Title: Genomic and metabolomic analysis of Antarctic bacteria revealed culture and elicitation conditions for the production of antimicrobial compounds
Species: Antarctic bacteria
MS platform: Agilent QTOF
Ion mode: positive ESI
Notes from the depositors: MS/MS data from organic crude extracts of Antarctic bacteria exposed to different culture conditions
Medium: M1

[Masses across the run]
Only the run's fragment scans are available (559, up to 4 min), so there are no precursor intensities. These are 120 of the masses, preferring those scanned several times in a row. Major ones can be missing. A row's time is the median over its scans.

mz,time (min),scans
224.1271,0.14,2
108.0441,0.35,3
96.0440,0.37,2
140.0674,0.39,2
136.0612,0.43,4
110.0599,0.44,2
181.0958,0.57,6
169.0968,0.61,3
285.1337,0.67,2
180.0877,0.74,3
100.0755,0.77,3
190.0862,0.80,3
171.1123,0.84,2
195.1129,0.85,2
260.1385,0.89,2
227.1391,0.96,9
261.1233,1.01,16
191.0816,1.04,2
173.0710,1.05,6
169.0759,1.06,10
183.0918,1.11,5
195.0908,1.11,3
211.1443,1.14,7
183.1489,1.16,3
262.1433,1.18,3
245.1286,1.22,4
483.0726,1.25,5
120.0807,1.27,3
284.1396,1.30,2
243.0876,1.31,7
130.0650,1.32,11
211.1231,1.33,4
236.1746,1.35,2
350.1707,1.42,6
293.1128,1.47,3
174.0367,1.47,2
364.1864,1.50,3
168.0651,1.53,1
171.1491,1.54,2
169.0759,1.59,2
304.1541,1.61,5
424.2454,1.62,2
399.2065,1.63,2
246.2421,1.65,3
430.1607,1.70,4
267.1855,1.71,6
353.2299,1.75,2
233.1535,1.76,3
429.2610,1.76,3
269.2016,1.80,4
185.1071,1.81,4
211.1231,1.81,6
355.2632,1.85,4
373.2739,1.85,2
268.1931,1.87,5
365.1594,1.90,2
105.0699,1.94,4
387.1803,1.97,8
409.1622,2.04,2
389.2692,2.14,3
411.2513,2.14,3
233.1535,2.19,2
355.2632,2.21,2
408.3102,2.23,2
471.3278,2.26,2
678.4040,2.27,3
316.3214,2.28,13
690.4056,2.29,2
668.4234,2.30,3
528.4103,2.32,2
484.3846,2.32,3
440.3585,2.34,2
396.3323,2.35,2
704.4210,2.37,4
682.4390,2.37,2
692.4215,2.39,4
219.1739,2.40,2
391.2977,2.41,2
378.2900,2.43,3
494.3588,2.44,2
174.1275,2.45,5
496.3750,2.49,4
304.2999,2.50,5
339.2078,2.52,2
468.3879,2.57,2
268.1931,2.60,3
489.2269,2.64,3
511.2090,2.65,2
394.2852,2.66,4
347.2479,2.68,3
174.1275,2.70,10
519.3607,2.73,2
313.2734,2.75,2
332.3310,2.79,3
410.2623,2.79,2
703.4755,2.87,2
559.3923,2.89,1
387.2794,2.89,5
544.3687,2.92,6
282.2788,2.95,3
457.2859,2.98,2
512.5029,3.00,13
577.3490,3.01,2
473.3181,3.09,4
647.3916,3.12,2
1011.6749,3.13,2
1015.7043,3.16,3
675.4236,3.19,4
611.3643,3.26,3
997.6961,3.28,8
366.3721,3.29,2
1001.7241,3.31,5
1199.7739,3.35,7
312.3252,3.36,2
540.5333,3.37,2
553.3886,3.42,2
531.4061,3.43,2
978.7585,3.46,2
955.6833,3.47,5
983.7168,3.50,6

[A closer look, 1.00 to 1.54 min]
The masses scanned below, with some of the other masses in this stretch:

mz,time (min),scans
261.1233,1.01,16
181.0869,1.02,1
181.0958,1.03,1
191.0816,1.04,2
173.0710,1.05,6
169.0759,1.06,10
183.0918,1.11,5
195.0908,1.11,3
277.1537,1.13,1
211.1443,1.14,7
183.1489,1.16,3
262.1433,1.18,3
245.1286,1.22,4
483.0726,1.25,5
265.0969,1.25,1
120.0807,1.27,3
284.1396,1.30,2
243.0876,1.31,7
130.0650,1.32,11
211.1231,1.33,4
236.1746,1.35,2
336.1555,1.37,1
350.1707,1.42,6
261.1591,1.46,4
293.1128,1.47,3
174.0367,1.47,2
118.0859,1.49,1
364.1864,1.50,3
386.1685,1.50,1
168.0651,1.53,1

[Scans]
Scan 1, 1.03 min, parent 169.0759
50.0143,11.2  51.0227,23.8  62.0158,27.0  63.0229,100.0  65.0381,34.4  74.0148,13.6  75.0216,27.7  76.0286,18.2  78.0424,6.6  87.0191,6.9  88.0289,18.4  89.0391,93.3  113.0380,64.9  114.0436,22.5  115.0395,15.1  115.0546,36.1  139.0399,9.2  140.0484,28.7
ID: [M+H]+ of C11H8N2; best candidate, uncertain: Norharman, c1ccc2c(c1)[nH]c1cnccc12. (p = 0.53).
Candidates for C11H8N2 [M+H]+, with the chance of each: Norharman, c1ccc2c(c1)[nH]c1cnccc12 (53%); C1=Cc2c[nH]c3cccc(c23)C=N1 (4%); not listed (43%)
Annotated peaks: 140.0484: C10H6N+ (loss of CH3N); 115.0546: C9H7+ (loss of C2H2N2); 113.0380: C9H5+ (loss of C2H4N2); 89.0391: C7H5+ (loss of C4H4N2); 65.0381: C5H5+; 63.0229: C5H3+; 51.0227: C4H3+

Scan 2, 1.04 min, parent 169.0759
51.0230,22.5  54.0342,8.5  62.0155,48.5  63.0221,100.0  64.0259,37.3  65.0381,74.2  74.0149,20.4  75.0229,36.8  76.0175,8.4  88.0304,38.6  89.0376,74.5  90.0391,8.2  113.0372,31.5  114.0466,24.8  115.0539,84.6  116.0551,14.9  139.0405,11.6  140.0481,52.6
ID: [M+H]+ of C11H8N2; best candidate, uncertain: Norharman, c1ccc2c(c1)[nH]c1cnccc12. (p = 0.52).
Candidates for C11H8N2 [M+H]+, with the chance of each: Norharman, c1ccc2c(c1)[nH]c1cnccc12 (52%); C1=Cc2c[nH]c3cccc(c23)C=N1 (4%); not listed (44%)
Annotated peaks: 140.0481: C10H6N+ (loss of CH3N); 115.0539: C9H7+ (loss of C2H2N2); 113.0372: C9H5+ (loss of C2H4N2); 89.0376: C7H5+ (loss of C4H4N2); 65.0381: C5H5+; 63.0221: C5H3+; 54.0342: C3H4N+; 51.0230: C4H3+

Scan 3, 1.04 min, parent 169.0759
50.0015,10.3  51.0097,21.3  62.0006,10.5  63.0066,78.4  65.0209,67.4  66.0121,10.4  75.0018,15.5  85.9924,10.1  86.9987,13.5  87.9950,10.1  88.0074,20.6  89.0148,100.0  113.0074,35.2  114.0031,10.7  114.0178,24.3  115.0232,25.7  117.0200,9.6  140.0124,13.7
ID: Ion formula C11H9N2+; adduct and structure open. This scan alone may not settle the call. Some main peaks are unassigned, so the spectrum may be mixed.

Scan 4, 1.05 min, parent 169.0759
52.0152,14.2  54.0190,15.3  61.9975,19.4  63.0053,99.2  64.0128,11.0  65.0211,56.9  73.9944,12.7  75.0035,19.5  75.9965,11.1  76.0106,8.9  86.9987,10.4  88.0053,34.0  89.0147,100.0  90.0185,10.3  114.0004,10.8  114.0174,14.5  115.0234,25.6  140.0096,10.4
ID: Ion formula C11H9N2+; adduct and structure open. This scan alone may not settle the call. Some main peaks are unassigned, so the spectrum may be mixed.

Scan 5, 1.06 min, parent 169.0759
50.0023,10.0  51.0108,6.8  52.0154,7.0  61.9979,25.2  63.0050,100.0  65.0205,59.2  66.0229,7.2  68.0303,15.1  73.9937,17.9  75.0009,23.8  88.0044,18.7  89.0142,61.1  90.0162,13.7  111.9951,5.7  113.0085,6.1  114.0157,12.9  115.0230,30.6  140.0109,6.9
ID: Ion formula C11H9N2+; adduct and structure open. This scan alone may not settle the call. Some main peaks are unassigned, so the spectrum may be mixed.

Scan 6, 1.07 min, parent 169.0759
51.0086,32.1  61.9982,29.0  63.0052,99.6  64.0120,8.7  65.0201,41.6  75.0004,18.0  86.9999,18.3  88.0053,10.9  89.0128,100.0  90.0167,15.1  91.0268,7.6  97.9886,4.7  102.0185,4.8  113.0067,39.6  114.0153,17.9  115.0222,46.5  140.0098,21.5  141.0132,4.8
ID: Ion formula C11H9N2+; adduct and structure open. This scan alone may not settle the call. Some main peaks are unassigned, so the spectrum may be mixed.

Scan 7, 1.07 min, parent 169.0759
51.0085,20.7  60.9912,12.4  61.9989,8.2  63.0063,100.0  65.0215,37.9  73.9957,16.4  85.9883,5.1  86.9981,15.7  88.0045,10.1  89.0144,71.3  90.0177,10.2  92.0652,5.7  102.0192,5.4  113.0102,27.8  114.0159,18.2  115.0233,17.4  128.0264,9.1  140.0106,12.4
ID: Ion formula C11H9N2+; adduct and structure open. This scan alone may not settle the call. Some main peaks are unassigned, so the spectrum may be mixed.

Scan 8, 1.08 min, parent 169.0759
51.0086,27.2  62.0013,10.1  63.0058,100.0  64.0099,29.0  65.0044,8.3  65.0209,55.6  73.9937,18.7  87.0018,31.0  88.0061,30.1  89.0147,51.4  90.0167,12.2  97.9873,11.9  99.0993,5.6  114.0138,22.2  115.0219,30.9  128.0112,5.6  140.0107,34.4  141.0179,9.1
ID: Ion formula C11H9N2+; adduct and structure open. This scan alone may not settle the call. Some main peaks are unassigned, so the spectrum may be mixed.

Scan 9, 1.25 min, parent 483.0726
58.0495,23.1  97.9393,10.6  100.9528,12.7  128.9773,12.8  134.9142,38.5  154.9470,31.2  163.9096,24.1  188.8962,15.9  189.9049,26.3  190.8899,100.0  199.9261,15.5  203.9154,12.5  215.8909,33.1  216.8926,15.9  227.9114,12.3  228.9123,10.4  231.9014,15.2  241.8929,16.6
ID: Likely inorganic or metal-containing ion. (p = 0.80)

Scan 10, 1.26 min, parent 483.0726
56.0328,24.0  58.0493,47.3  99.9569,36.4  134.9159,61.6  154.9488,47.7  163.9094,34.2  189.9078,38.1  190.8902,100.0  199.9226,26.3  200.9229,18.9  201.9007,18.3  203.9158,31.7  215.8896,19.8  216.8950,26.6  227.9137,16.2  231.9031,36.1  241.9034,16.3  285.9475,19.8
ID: Likely inorganic or metal-containing ion. (p = 0.80)

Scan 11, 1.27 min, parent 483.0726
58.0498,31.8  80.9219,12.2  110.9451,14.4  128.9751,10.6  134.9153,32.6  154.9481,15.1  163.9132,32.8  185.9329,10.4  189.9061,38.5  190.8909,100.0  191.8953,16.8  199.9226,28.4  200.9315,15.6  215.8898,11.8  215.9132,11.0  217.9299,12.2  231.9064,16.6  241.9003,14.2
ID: Likely inorganic or metal-containing ion. (p = 0.80)

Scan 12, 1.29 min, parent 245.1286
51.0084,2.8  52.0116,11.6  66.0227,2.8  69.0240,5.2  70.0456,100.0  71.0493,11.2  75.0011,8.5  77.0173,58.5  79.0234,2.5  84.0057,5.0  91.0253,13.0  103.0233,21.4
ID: Best ion formula, uncertain: C14H17N2O2+. This scan alone may not settle the call. Some main peaks are unassigned, so the spectrum may be mixed.

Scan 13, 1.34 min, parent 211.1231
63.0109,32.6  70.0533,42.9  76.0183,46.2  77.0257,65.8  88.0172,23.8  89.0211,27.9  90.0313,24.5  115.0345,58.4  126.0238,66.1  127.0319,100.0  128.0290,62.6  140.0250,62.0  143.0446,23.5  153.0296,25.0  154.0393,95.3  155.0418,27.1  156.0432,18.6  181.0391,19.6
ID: Best ion formula, uncertain: C14H15N2+. This scan alone may not settle the call. Some main peaks are unassigned, so the spectrum may be mixed.

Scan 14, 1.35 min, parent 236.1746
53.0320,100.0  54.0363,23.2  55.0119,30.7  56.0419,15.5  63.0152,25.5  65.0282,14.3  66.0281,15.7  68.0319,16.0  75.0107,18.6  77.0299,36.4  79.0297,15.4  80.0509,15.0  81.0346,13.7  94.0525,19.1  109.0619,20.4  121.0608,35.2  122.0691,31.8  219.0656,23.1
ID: Best ion formula, uncertain: C13H22N3O+. This scan alone may not settle the call. Some main peaks are unassigned, so the spectrum may be mixed.

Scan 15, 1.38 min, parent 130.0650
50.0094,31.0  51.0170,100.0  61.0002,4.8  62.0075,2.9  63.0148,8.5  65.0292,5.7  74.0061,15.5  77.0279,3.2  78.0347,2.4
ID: Best ion formula, uncertain: C9H8N+. Some main peaks are unassigned, so the spectrum may be mixed.

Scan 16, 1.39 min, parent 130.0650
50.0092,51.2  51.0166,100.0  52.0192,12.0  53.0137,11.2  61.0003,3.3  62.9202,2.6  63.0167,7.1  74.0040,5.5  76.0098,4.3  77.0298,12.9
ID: Best ion formula, uncertain: C9H8N+. Some main peaks are unassigned, so the spectrum may be mixed.

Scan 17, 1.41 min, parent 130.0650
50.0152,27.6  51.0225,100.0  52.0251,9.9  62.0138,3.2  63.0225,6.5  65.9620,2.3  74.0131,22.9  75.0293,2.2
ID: Level 2: Quinoline | C9H7N | [M+H]+ | c1ccc2ncccc2c1. Class: Quinolines and derivatives.
Annotated peaks: 63.0225: C5H3+ (loss of C4H5N); 51.0225: C4H3+ (loss of C5H5N)

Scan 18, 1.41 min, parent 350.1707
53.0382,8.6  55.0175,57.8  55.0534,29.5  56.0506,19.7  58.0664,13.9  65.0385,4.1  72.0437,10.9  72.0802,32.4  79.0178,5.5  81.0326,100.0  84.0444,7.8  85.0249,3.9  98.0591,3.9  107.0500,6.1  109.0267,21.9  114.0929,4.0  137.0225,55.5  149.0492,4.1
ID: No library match. Tentative formulas, best first: C17H24N3O5+ 0.20. Low-mass fragments fit 84.0444 C4H6NO+, 79.0178 C5H3O+, 72.0802 C4H10N+, 72.0437 C3H6NO+, 58.0664 C3H8N+, 56.0506 C3H6N+, 55.0534 C4H7+, 55.0175 C3H3O+.

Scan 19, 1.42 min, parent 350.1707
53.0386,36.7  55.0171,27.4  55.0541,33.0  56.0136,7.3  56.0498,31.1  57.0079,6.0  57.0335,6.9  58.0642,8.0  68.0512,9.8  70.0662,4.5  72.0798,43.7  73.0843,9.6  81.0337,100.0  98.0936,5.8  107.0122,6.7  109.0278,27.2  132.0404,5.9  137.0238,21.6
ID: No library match. Tentative formulas, best first: C17H24N3O5+ 0.13. Low-mass fragments fit 72.0798 C4H10N+, 58.0642 C3H8N+, 57.0335 C3H5O+, 56.0498 C3H6N+, 56.0136 C2H2NO+, 55.0541 C4H7+, 55.0171 C3H3O+, 53.0386 C4H5+.

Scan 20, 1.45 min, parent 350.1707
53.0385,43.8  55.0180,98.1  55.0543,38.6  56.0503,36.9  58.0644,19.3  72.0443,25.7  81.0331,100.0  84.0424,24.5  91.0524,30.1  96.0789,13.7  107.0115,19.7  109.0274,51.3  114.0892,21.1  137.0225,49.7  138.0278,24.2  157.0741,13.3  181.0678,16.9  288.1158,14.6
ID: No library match. Tentative formulas, best first: C17H24N3O5+ 0.15. Low-mass fragments fit 72.0443 C3H6NO+, 58.0644 C3H8N+, 56.0503 C3H6N+, 55.0543 C4H7+, 55.0180 C3H3O+, 53.0385 C4H5+.

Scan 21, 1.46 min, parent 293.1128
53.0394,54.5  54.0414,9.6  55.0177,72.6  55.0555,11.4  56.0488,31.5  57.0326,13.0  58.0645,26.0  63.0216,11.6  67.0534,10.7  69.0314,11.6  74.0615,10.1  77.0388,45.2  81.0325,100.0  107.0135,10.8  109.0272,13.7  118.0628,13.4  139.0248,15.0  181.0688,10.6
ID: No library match. Tentative formulas, best first: C14H17N2O5+ 0.55. The first would be C14H16N2O5 as [M+H]+. Assuming C14H17N2O5+: fragments: 109.0272 C6H5O2+, 81.0325 C5H5O+, 77.0388 C6H5+, 67.0534 C5H7+, 63.0216 C5H3+, 58.0645 C3H8N+, 57.0326 C3H5O+, 56.0488 C3H6N+, 55.0555 C4H7+, 55.0177 C3H3O+, 53.0394 C4H5+.

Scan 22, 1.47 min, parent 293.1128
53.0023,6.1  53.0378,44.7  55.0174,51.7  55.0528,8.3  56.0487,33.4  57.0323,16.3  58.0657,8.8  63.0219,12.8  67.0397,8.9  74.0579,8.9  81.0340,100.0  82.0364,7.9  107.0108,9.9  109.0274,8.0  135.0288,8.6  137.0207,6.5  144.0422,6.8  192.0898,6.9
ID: Best ion formula, uncertain: C14H17N2O5+. (p = 0.60).
Annotated peaks: 135.0288: C4H7O5+; 109.0274: C6H5O2+; 81.0340: C5H5O+; 63.0219: C5H3+; 58.0657: C3H8N+; 57.0323: C3H5O+; 56.0487: C3H6N+; 55.0528: C4H7+; 55.0174: C3H3O+; 53.0378: C4H5+; 53.0023: C3HO+

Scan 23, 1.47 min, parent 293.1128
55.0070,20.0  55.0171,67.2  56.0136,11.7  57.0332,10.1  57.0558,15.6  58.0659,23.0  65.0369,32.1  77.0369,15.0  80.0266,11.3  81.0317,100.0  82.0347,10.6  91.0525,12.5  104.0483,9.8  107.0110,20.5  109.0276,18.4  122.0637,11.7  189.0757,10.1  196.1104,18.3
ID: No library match. Tentative formulas, best first: C14H17N2O5+ 0.51. The first would be C14H16N2O5 as [M+H]+. Assuming C14H17N2O5+: fragments: 189.0757 C8H13O5+, 109.0276 C6H5O2+, 104.0483 C7H6N+, 91.0525 C7H7+, 81.0317 C5H5O+, 77.0369 C6H5+, 65.0369 C5H5+, 58.0659 C3H8N+, 57.0332 C3H5O+, 56.0136 C2H2NO+, 55.0171 C3H3O+.

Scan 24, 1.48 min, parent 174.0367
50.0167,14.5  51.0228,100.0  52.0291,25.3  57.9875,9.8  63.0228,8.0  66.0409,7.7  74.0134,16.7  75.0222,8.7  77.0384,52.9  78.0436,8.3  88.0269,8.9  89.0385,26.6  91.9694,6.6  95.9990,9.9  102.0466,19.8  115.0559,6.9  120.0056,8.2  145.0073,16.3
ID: Precursor ion composition C10H8NS+; no structure assigned.
Annotated peaks: 89.0385: C7H5+ (loss of C3H3NS); 77.0384: C6H5+ (loss of C4H3NS); 63.0228: C5H3+; 51.0228: C4H3+

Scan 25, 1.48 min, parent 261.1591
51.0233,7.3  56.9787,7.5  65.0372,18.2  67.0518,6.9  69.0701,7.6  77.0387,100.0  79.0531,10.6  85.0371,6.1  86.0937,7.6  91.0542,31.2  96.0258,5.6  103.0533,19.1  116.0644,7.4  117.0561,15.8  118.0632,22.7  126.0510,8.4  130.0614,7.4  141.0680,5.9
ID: C15H21N2O2+; most likely C15H20N2O2 as [M+H]+. No structure assigned. (p = 0.72).
Annotated peaks: 141.0680: C11H9+; 118.0632: C8H8N+; 103.0533: C8H7+; 91.0542: C7H7+; 79.0531: C6H7+; 77.0387: C6H5+; 69.0701: C5H9+; 65.0372: C5H5+; 51.0233: C4H3+

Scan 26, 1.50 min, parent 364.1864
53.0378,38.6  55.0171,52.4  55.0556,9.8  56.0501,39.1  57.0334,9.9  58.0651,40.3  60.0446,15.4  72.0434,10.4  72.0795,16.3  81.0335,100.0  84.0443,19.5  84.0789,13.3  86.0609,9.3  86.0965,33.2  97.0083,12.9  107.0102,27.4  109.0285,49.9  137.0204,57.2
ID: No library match. Tentative formulas, best first: C18H26N3O5+ 0.14. Low-mass fragments fit 86.0965 C5H12N+, 86.0609 C4H8NO+, 84.0789 C5H10N+, 84.0443 C4H6NO+, 72.0795 C4H10N+, 72.0434 C3H6NO+, 60.0446 C2H6NO+, 58.0651 C3H8N+, 57.0334 C3H5O+, 56.0501 C3H6N+, 55.0556 C4H7+, 55.0171 C3H3O+. Commonly read as 86.0965 (leucine or isoleucine immonium), 84.0443 (glutamate or glutamine fragment), though other structures fit.

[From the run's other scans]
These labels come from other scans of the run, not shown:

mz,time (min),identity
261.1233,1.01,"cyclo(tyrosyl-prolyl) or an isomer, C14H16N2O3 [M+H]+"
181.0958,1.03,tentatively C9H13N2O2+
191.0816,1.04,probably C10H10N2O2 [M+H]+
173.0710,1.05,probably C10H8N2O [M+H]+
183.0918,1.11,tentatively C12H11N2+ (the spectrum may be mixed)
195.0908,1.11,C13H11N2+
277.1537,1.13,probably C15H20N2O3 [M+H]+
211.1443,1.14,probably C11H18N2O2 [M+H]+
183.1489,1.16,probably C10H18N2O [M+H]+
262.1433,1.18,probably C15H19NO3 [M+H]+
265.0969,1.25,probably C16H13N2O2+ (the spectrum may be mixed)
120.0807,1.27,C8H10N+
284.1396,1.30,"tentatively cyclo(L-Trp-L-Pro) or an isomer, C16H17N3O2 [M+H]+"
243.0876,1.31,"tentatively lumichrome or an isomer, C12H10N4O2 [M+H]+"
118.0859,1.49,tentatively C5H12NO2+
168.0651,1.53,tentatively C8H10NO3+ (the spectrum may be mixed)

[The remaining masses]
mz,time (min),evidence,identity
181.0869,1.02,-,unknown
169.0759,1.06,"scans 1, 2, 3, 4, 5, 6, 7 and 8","tentatively Norharman, C11H8N2 [M+H]+"
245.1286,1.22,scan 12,tentatively C14H17N2O2+ (the spectrum may be mixed)
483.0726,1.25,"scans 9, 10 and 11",probably an inorganic or metal-containing ion
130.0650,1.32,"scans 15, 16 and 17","putatively Quinoline, C9H7N [M+H]+"
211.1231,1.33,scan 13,tentatively C14H15N2+ (the spectrum may be mixed)
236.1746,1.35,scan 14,tentatively C13H22N3O+ (the spectrum may be mixed)
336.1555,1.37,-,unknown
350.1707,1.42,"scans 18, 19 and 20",unknown
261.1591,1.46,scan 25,probably C15H20N2O2 [M+H]+
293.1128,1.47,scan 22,tentatively C14H17N2O5+
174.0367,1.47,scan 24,C10H8NS+
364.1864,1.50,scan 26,unknown
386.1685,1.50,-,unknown